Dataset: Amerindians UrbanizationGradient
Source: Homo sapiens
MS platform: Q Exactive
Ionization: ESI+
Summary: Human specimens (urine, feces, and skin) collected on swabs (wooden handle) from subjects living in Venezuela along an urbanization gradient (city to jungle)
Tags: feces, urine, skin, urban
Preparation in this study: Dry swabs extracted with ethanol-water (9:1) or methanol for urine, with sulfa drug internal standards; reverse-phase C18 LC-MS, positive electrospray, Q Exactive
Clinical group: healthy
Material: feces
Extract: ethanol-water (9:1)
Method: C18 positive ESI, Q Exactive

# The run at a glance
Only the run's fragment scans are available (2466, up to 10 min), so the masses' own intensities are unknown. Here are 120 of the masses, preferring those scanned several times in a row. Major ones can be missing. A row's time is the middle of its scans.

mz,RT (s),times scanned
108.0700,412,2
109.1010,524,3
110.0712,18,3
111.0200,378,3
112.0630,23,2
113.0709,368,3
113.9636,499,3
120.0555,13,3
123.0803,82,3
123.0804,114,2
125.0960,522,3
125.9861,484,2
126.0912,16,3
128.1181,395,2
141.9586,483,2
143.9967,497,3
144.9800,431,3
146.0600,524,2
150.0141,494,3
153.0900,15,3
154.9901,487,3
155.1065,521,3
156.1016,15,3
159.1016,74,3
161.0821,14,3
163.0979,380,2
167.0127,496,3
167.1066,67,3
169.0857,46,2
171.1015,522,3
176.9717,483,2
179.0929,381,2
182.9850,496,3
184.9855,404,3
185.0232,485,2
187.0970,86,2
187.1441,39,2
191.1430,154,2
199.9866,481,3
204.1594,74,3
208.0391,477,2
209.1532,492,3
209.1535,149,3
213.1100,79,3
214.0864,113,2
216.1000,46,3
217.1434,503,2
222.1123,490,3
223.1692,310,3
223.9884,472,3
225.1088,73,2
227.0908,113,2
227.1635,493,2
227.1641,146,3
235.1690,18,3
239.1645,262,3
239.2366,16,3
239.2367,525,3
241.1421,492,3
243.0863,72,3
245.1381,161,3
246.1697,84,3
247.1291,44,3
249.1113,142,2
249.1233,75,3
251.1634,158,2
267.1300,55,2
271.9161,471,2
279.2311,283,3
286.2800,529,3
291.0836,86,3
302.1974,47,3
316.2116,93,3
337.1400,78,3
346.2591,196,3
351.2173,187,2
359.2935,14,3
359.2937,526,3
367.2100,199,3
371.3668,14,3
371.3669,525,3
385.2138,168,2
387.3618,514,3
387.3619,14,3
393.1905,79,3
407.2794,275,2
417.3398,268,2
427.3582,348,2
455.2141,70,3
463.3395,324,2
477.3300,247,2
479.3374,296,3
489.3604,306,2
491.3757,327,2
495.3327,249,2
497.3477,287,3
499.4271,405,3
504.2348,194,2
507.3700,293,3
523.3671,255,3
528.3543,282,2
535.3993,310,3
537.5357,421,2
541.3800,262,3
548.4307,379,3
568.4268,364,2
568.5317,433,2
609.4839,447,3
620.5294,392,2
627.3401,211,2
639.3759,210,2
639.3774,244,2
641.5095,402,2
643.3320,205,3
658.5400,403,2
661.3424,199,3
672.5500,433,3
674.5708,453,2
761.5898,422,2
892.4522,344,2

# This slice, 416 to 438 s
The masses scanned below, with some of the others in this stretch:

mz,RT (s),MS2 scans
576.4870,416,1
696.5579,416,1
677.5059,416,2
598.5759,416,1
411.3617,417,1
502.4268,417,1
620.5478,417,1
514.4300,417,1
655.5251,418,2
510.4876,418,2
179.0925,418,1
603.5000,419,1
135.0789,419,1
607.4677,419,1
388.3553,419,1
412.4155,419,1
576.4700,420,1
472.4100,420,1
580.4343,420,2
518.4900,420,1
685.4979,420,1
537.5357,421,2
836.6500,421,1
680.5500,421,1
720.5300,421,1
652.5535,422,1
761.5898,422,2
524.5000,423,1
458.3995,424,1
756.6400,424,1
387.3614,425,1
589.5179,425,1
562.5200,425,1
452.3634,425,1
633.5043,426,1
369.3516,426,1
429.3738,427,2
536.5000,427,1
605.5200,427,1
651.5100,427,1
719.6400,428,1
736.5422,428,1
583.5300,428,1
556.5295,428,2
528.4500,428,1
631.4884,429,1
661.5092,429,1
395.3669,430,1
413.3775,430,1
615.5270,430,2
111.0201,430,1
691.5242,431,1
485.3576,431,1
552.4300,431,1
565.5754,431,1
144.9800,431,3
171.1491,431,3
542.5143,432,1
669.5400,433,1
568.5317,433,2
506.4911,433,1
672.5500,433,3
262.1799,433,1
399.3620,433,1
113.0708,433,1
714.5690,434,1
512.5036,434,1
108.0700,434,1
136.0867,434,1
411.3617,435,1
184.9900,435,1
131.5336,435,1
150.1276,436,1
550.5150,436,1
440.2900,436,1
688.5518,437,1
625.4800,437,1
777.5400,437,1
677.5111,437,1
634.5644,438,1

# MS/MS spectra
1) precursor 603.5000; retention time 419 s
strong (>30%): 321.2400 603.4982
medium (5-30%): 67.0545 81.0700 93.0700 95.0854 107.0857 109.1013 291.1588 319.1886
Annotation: Best ion formula, uncertain: C38H67O5+. A better scan would help confirm this. Estimated probability 0.65.
Peaks: 67.0545: C5H7+; 81.0700: C6H9+; 93.0700: C7H9+; 95.0854: C7H11+; 107.0857: C8H11+; 109.1013: C8H13+; 291.1588: C17H23O4+; 319.1886: C19H27O4+; 603.4982: C38H67O5+ (precursor)

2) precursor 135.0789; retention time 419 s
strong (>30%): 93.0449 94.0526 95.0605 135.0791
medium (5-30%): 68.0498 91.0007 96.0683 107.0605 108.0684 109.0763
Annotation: Precursor loses HCN to 108.0684. Low-mass fragments fit 107.0605 C6H7N2+, 95.0605 C5H7N2+, 93.0449 C5H5N2+, 68.0498 C4H6N+.

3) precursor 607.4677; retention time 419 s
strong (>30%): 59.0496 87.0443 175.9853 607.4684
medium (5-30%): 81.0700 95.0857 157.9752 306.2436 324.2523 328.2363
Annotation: Low-mass fragments fit 95.0857 C7H11+, 87.0443 C4H7O2+, 81.0700 C6H9+, 59.0496 C3H7O+.

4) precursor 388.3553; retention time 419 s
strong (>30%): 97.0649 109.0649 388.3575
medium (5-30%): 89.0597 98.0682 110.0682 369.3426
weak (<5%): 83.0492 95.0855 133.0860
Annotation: Best ion formula, uncertain: C26H46NO+. A better scan would help confirm this. Estimated probability 0.70.
Peaks: 83.0492: C5H7O+; 95.0855: C7H11+; 97.0649: C6H9O+; 109.0649: C7H9O+; 388.3575: C26H46NO+ (precursor)

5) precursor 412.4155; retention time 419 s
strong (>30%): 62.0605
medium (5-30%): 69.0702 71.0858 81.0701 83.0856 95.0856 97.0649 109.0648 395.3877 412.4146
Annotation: [M+H]+ of NAE 24:0, C26H53NO2 (rule-based lipid annotation).
Peaks: 62.0605: C2H8NO+; 69.0702: C5H9+; 71.0858: C5H11+; 81.0701: C6H9+; 83.0856: C6H11+; 95.0856: C7H11+; 97.0649: C6H9O+; 109.0648: C7H9O+; 395.3877: C26H51O2+ (loss of NH3); 412.4146: C26H54NO2+ (precursor)

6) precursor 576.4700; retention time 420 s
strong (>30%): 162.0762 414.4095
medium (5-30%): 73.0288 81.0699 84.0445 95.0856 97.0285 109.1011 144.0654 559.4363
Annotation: Low-mass fragments fit 144.0654 C6H10NO3+, 109.1011 C8H13+, 95.0856 C7H11+, 84.0445 C4H6NO+, 81.0699 C6H9+, 73.0288 C3H5O2+.

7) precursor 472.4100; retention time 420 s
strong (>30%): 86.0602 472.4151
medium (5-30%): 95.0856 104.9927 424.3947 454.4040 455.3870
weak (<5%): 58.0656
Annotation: Candidate ion formulas, none certain: C26H54N3O4+, score 0.67. Under C26H54N3O4+: assigned product ions: 455.3870 C26H51N2O4+, 95.0856 C7H11+, 86.0602 C4H8NO+, 58.0656 C3H8N+.

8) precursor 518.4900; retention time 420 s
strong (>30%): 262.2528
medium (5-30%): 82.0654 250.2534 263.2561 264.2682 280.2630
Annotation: Tentatively the lipid Cer 34:2;O2 (C34H65NO3, [M+H-H2O]+). Estimated probability 0.58.
Peaks: 82.0654: C5H8N+; 250.2534: C17H32N+; 262.2528: C18H32N+; 264.2682: C18H34N+; 280.2630: C18H34NO+

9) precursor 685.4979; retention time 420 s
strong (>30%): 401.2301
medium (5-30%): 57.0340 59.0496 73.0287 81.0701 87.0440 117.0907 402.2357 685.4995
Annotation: Low-mass fragments fit 87.0440 C4H7O2+, 81.0701 C6H9+, 73.0287 C3H5O2+, 59.0496 C3H7O+, 57.0340 C3H5O+. Candidate ion formulas, none certain: C37H69N2O9+, score 0.08.

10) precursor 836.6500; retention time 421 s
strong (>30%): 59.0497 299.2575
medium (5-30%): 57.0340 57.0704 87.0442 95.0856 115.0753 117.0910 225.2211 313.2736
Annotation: Low-mass fragments fit 95.0856 C7H11+, 87.0442 C4H7O2+, 59.0497 C3H7O+, 57.0704 C4H9+, 57.0340 C3H5O+.

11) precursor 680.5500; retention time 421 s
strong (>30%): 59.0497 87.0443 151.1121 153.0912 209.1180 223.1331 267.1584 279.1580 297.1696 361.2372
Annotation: Low-mass fragments fit 151.1121 C10H15O+, 87.0443 C4H7O2+, 59.0497 C3H7O+.

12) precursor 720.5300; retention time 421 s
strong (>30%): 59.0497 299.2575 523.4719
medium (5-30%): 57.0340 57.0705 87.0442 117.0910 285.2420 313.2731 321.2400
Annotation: Low-mass fragments fit 87.0442 C4H7O2+, 59.0497 C3H7O+, 57.0705 C4H9+, 57.0340 C3H5O+.

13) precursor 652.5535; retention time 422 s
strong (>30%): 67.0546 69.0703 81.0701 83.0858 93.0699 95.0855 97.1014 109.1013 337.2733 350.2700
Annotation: Ion formula C39H74NO6+; adduct and structure open. Estimated probability 0.96. Likely class: Glycerolipids.
Peaks: 67.0546: C5H7+; 69.0703: C5H9+; 81.0701: C6H9+; 83.0858: C6H11+; 93.0699: C7H9+; 95.0855: C7H11+; 97.1014: C7H13+; 109.1013: C8H13+; 337.2733: C21H37O3+; 350.2700: C21H36NO3+

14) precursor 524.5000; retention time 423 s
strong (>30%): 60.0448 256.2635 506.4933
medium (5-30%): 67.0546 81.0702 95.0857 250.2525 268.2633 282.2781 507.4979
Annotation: Tentatively the lipid Cer 33:1;O2 (C33H65NO3, [M+H]+). A better scan would help confirm this. Estimated probability 0.60.
Peaks: 60.0448: C2H6NO+; 67.0546: C5H7+; 81.0702: C6H9+; 95.0857: C7H11+; 250.2525: C17H32N+; 256.2635: C16H34NO+; 268.2633: C17H34NO+; 282.2781: C18H36NO+; 506.4933: C33H64NO2+ (loss of H2O)

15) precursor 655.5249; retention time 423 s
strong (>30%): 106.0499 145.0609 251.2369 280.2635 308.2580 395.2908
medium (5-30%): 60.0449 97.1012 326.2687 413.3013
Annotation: C37H71N2O7+; most likely C37H70N2O7 as [M+H]+. No structure assigned. Estimated probability 0.99.
Peaks: 60.0449: C2H6NO+; 97.1012: C7H13+; 106.0499: C3H8NO3+; 145.0609: C5H9N2O3+; 251.2369: C17H31O+; 280.2635: C18H34NO+; 308.2580: C19H34NO2+; 326.2687: C19H36NO3+; 395.2908: C22H39N2O4+; 413.3013: C22H41N2O5+

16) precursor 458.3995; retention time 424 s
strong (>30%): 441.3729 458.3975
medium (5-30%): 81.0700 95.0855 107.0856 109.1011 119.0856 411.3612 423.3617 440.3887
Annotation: Ion formula C30H52NO2+; adduct and structure open. Estimated probability 1.00.
Peaks: 81.0700: C6H9+; 95.0855: C7H11+; 107.0856: C8H11+; 109.1011: C8H13+; 119.0856: C9H11+; 411.3612: C29H47O+ (loss of CH5NO); 423.3617: C30H47O+ (loss of H2O + NH3); 440.3887: C30H50NO+ (loss of H2O); 441.3729: C30H49O2+ (loss of NH3); 458.3975: C30H52NO2+ (precursor)

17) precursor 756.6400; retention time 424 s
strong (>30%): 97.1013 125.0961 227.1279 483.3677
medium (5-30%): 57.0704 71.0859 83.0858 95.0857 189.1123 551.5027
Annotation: Low-mass fragments fit 97.1013 C7H13+, 95.0857 C7H11+, 83.0858 C6H11+, 71.0859 C5H11+, 57.0704 C4H9+.

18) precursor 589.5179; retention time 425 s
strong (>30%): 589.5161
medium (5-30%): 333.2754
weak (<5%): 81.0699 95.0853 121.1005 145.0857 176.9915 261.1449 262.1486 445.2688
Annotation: Best ion formula, uncertain: C38H69O4+.

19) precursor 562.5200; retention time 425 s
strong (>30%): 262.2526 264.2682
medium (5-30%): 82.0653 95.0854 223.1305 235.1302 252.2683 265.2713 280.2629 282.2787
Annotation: Level 3: Cer 36:3;O2 | C36H67NO3 | [M+H]+.
Peaks: 82.0653: C5H8N+; 95.0854: C7H11+; 252.2683: C17H34N+; 262.2526: C18H32N+; 264.2682: C18H34N+; 280.2629: C18H34NO+; 282.2787: C18H36NO+

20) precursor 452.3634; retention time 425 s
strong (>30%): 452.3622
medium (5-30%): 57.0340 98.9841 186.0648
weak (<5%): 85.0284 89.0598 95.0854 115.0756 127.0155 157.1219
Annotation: Low-mass fragments fit 95.0854 C7H11+, 89.0598 C4H9O2+, 85.0284 C4H5O2+, 57.0340 C3H5O+.

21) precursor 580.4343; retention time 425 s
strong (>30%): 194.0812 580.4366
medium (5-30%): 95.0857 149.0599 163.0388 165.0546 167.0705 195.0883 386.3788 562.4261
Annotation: Precursor loses H2O to 562.4261. Candidate ion formulas, none certain: C30H63NO7P+, score 0.51; C37H58NO4+, score 0.45. If right, neutral C30H62NO7P, [M+H]+. Under C30H63NO7P+: assigned product ions: 562.4261 C30H61NO6P+, 386.3788 C27H48N+, 194.0812 C10H12NO3+, 167.0705 C9H11O3+, 165.0546 C9H9O3+, 163.0388 C9H7O3+, 149.0599 C9H9O2+, 95.0857 C7H11+.

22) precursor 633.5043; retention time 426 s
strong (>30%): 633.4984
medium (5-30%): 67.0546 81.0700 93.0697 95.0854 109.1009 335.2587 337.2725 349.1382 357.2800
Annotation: Low-mass fragments fit 109.1009 C8H13+, 95.0854 C7H11+, 93.0697 C7H9+, 81.0700 C6H9+, 67.0546 C5H7+.

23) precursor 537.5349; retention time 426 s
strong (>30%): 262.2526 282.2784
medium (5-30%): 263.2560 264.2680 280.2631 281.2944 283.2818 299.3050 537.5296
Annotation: C34H69N2O2+; most likely C34H68N2O2 as [M+H]+. No structure assigned. Estimated probability 0.97.
Peaks: 262.2526: C18H32N+; 264.2680: C18H34N+; 280.2631: C18H34NO+; 281.2944: C18H37N2+; 282.2784: C18H36NO+; 299.3050: C18H39N2O+; 537.5296: C34H69N2O2+ (precursor)
Chance of each structure for C34H68N2O2 [M+H]+: N-[2-(hexadecanoylamino)ethyl]hexadecanamide, CCCCCCCCCCCCCCCC(=O)NCCNC(=O)CCCCCCCCCCCCCCC (45%); 2-hexyl-N-[2-(2-hexyldecanoylamino)ethyl]decanamide, CCCCCCCCC(CCCCCC)C(=O)NCCNC(=O)C(CCCCCC)CCCCCCCC (4%); other (51%)

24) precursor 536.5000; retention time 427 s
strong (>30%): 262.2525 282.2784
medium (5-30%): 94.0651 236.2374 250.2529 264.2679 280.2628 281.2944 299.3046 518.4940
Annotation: C34H66NO3+; most likely C34H65NO3 as [M+H]+. No structure assigned. Estimated probability 0.93. Likely class: Sphingolipids.
Peaks: 94.0651: C6H8N+; 236.2374: C16H30N+; 250.2529: C17H32N+; 262.2525: C18H32N+; 264.2679: C18H34N+; 280.2628: C18H34NO+; 282.2784: C18H36NO+; 518.4940: C34H64NO2+ (loss of H2O)

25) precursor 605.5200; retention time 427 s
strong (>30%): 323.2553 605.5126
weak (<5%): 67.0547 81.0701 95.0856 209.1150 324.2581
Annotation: Low-mass fragments fit 95.0856 C7H11+, 81.0701 C6H9+.

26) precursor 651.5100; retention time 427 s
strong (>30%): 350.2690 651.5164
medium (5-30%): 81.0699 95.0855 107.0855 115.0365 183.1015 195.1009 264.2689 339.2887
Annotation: Low-mass fragments fit 107.0855 C8H11+, 95.0855 C7H11+, 81.0699 C6H9+.

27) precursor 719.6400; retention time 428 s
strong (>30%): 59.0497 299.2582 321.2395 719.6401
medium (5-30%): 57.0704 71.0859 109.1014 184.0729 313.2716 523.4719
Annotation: Low-mass fragments fit 109.1014 C8H13+, 71.0859 C5H11+, 59.0497 C3H7O+, 57.0704 C4H9+.

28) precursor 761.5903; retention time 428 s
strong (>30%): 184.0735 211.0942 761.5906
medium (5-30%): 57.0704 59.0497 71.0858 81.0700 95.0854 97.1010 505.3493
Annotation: Low-mass fragments fit 97.1010 C7H13+, 95.0854 C7H11+, 81.0700 C6H9+, 71.0858 C5H11+, 59.0497 C3H7O+, 57.0704 C4H9+.

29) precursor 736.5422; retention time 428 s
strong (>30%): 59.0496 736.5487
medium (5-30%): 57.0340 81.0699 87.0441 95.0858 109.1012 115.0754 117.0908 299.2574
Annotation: Low-mass fragments fit 109.1012 C8H13+, 95.0858 C7H11+, 87.0441 C4H7O2+, 81.0699 C6H9+, 59.0496 C3H7O+, 57.0340 C3H5O+.

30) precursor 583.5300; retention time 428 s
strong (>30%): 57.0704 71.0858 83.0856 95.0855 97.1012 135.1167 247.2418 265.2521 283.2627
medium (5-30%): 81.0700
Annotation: Best ion formula, uncertain: C36H71O5+. Another ion of the same compound would help confirm this. Estimated probability 0.80.
Peaks: 57.0704: C4H9+; 71.0858: C5H11+; 81.0700: C6H9+; 83.0856: C6H11+; 95.0855: C7H11+; 97.1012: C7H13+; 247.2418: C18H31+; 265.2521: C18H33O+; 283.2627: C18H35O2+

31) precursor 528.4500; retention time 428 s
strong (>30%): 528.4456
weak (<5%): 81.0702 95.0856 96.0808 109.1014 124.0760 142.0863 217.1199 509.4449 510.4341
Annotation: Low-mass fragments fit 109.1014 C8H13+, 96.0808 C6H10N+, 95.0856 C7H11+, 81.0702 C6H9+.

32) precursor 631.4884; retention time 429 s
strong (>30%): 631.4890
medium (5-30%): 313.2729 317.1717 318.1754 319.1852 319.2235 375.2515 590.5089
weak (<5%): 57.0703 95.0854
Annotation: Best ion formula, uncertain: C37H68NaO6+.
Peaks: 57.0703: C4H9+; 95.0854: C7H11+; 313.2729: C19H37O3+; 317.1717: C17H26NaO4+; 319.2235: C18H32NaO3+; 375.2515: C21H36NaO4+; 631.4890: C37H68NaO6+ (precursor)

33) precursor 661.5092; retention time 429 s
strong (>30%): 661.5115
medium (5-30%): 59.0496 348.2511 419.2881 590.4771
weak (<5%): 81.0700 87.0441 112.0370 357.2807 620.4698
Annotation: Low-mass fragments fit 87.0441 C4H7O2+, 81.0700 C6H9+, 59.0496 C3H7O+.

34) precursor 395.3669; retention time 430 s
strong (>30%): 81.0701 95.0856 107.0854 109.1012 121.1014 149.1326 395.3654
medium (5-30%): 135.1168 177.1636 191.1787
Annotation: Ion formula C29H47+; adduct and structure open. Estimated probability 0.99. Likely class: Steroids and steroid derivatives.
Peaks: 81.0701: C6H9+; 95.0856: C7H11+; 107.0854: C8H11+; 109.1012: C8H13+; 149.1326: C11H17+; 177.1636: C13H21+; 191.1787: C14H23+; 395.3654: C29H47+ (precursor)

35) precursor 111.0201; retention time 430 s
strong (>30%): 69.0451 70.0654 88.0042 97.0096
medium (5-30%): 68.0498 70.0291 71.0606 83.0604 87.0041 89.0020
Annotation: Not annotated.

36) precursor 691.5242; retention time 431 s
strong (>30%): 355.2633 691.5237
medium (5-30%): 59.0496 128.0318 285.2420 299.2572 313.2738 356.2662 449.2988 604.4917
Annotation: [M+Na]+ of C38H72N2O7; a weak lead is CCCCCCCCCCCCCCCCC(=O)OC(CCCCCCCC)CCCCCCC(=O)NCC(=O)NC(CO)C(=O)O or something close to it. Another ion of the same compound would help confirm this. Estimated probability 0.51.
Peaks: 59.0496: C3H7O+; 128.0318: C3H7NNaO3+; 285.2420: C17H33O3+; 299.2572: C18H35O3+; 313.2738: C19H37O3+; 355.2633: C24H35O2+; 449.2988: C23H42N2NaO5+; 691.5237: C38H72N2NaO7+ (precursor)

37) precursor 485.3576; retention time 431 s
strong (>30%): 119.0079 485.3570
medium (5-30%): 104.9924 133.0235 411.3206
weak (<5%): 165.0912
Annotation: Candidate ion formulas, none certain: C26H49N2O6+, score 0.52. Under C26H49N2O6+: fragment formulas: 411.3206 C23H43N2O4+, 165.0912 C10H13O2+, 133.0235 C3H5N2O4+, 119.0079 C2H3N2O4+.

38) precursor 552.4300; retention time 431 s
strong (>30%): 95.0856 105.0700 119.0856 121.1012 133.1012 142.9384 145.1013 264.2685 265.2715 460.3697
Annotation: Low-mass fragments fit 145.1013 C11H13+, 119.0856 C9H11+, 105.0700 C8H9+, 95.0856 C7H11+.

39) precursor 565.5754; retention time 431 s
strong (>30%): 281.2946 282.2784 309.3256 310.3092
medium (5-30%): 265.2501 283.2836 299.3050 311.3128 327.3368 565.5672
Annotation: Not annotated.

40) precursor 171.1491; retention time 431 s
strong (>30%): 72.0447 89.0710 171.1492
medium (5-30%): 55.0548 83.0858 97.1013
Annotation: C9H19N2O+; most likely C9H18N2O as [M+H]+. No structure assigned. Estimated probability 0.89.
Peaks: 55.0548: C4H7+ (loss of C5H12N2O); 72.0447: C3H6NO+ (loss of C6H13N); 83.0858: C6H11+ (loss of C3H8N2O); 89.0710: C3H9N2O+ (loss of C6H10); 97.1013: C7H13+ (loss of C2H6N2O); 171.1492: C9H19N2O+ (precursor)
Chance of each structure for C9H18N2O [M+H]+: 3-Cyclohexyl-1,1-dimethylurea, CN(C)C(=O)NC1CCCCC1 (28%); other (72%)

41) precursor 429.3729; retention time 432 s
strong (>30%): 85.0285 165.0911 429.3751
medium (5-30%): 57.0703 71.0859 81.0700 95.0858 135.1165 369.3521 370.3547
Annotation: Ion formula C29H49O2+; adduct and structure open. Estimated probability 0.96. Likely class: Prenol lipids. A better scan would help confirm this.
Peaks: 57.0703: C4H9+; 71.0859: C5H11+; 81.0700: C6H9+; 85.0285: C4H5O2+; 95.0858: C7H11+; 165.0911: C10H13O2+; 369.3521: C27H45+ (loss of C2H4O2); 429.3751: C29H49O2+ (precursor)
Chance of each structure for C29H48O2 [M+H]+: Cc1c(C)c2c(c(C)c1O)CCC(C)(C=CCC(C)CCCC(C)CCCC(C)C)O2 (23%); other (77%)

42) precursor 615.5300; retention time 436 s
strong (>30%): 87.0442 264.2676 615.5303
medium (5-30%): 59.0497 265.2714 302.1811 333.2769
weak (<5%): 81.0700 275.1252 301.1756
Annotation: C38H72NaO4+; most likely C38H72O4 as [M+Na]+. No structure assigned. A better scan would help confirm this. Estimated probability 0.90.
Peaks: 59.0497: C3H7O+; 81.0700: C6H9+; 87.0442: C4H7O2+; 615.5303: C38H72NaO4+ (precursor)
Chance of each structure for C38H72O4 [M+Na]+: 14-[(Z)-octadec-9-enoyl]oxyicosanoic acid, CCCCCCCCC=CCCCCCCCC(=O)OC(CCCCCC)CCCCCCCCCCCCC(=O)O (6%); 9-[(Z)-octadec-9-enoyl]oxyicosanoic acid, CCCCCCCCC=CCCCCCCCC(=O)OC(CCCCCCCCCCC)CCCCCCCC(=O)O (5%); 12-[(Z)-octadec-9-enoyl]oxyicosanoic acid, CCCCCCCCC=CCCCCCCCC(=O)OC(CCCCCCCC)CCCCCCCCCCC(=O)O (4%); 7-[(Z)-octadec-9-enoyl]oxyicosanoic acid, CCCCCCCCC=CCCCCCCCC(=O)OC(CCCCCCCCCCCCC)CCCCCC(=O)O (4%); 5-[(Z)-octadec-9-enoyl]oxyicosanoic acid, CCCCCCCCC=CCCCCCCCC(=O)OC(CCCCCCCCCCCCCCC)CCCC(=O)O (4%); other (77%)

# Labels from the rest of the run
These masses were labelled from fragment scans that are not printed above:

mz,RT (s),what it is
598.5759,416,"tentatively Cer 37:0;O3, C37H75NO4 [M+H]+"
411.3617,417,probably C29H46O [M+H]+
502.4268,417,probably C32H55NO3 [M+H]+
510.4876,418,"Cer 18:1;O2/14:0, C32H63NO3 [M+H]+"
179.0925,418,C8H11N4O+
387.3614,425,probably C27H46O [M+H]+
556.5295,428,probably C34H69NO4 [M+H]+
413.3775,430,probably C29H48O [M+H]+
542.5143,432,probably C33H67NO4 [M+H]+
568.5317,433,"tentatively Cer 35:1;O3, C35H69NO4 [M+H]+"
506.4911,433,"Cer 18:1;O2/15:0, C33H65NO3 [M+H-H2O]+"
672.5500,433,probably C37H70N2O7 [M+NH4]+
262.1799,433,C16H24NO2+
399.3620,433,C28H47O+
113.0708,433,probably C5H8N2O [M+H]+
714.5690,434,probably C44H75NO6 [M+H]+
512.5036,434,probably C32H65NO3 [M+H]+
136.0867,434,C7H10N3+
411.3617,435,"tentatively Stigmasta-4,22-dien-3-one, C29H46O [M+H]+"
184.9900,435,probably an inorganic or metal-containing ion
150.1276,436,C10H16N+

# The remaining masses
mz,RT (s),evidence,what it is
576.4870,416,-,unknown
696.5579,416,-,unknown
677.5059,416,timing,probably [M+Na]+ of the molecule that gives 655.5251 (C37H70N2O7)
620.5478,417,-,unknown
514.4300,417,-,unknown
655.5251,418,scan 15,probably C37H70N2O7 [M+H]+
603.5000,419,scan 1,tentatively C38H67O5+
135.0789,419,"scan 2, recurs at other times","unknown (perhaps background, or a peak's tail)"
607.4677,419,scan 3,unknown
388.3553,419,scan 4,tentatively C26H46NO+
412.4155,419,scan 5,"NAE 24:0, C26H53NO2 [M+H]+"
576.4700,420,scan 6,unknown
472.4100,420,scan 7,unknown
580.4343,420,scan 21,unknown
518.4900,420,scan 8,"tentatively Cer 34:2;O2, C34H65NO3 [M+H-H2O]+"
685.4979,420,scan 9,unknown
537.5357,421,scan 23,probably C34H68N2O2 [M+H]+
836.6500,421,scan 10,unknown
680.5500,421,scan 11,unknown
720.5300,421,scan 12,unknown
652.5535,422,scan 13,C39H74NO6+
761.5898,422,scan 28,unknown
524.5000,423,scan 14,"tentatively Cer 33:1;O2, C33H65NO3 [M+H]+"
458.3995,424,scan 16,C30H52NO2+
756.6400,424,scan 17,unknown
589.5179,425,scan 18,tentatively C38H69O4+
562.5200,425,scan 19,"Cer 36:3;O2, C36H67NO3 [M+H]+"
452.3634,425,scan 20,unknown
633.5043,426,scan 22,unknown
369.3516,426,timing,probably [M+H-H2O]+ of the molecule that gives 387.3614 (C27H46O)
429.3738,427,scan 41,probably C29H49O2+
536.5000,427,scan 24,probably C34H65NO3 [M+H]+
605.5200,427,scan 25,unknown
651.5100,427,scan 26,unknown
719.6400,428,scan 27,unknown
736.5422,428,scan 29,unknown
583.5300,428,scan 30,tentatively C36H71O5+
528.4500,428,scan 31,unknown
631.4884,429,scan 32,tentatively C37H68NaO6+
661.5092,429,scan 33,unknown
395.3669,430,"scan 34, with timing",probably [M+H-H2O]+ of the molecule that gives 413.3775 (C29H48O)
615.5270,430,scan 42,probably C38H72O4 [M+Na]+
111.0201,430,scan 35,unknown
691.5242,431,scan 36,"tentatively CCCCCCCCCCCCCCCCC(=O)OC(CCCCCCCC)CCCCCCC(=O)NCC(=O)NC(CO)C(=O)O or an isomer, C38H72N2O7 [M+Na]+"
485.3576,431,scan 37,unknown
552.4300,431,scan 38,unknown
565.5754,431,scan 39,unknown
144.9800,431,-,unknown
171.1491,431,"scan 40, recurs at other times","probably C9H18N2O [M+H]+ (perhaps background, or a peak's tail)"
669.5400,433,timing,probably [M+H]+ of the molecule that gives 691.5242 (C38H72N2O7)
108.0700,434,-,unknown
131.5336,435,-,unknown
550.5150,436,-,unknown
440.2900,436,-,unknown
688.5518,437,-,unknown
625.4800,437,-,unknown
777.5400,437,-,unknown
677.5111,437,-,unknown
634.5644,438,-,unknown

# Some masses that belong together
- At 418 s, 2 masses probably come from one molecule, C37H70N2O7: 655.5251 [M+H]+ and 677.5059 [M+Na]+.
- At 425 s, 2 masses probably come from one molecule, C27H46O: 387.3614 [M+H]+ and 369.3516 [M+H-H2O]+.
- At 430 s, 2 masses probably come from one molecule, C29H48O: 413.3775 [M+H]+ and 395.3669 [M+H-H2O]+.
- At 431 s, 2 masses probably come from one molecule, tentatively CCCCCCCCCCCCCCCCC(=O)OC(CCCCCCCC)CCCCCCC(=O)NCC(=O)NC(CO)C(=O)O or an isomer (C38H72N2O7): 691.5242 [M+Na]+ and 669.5400 [M+H]+.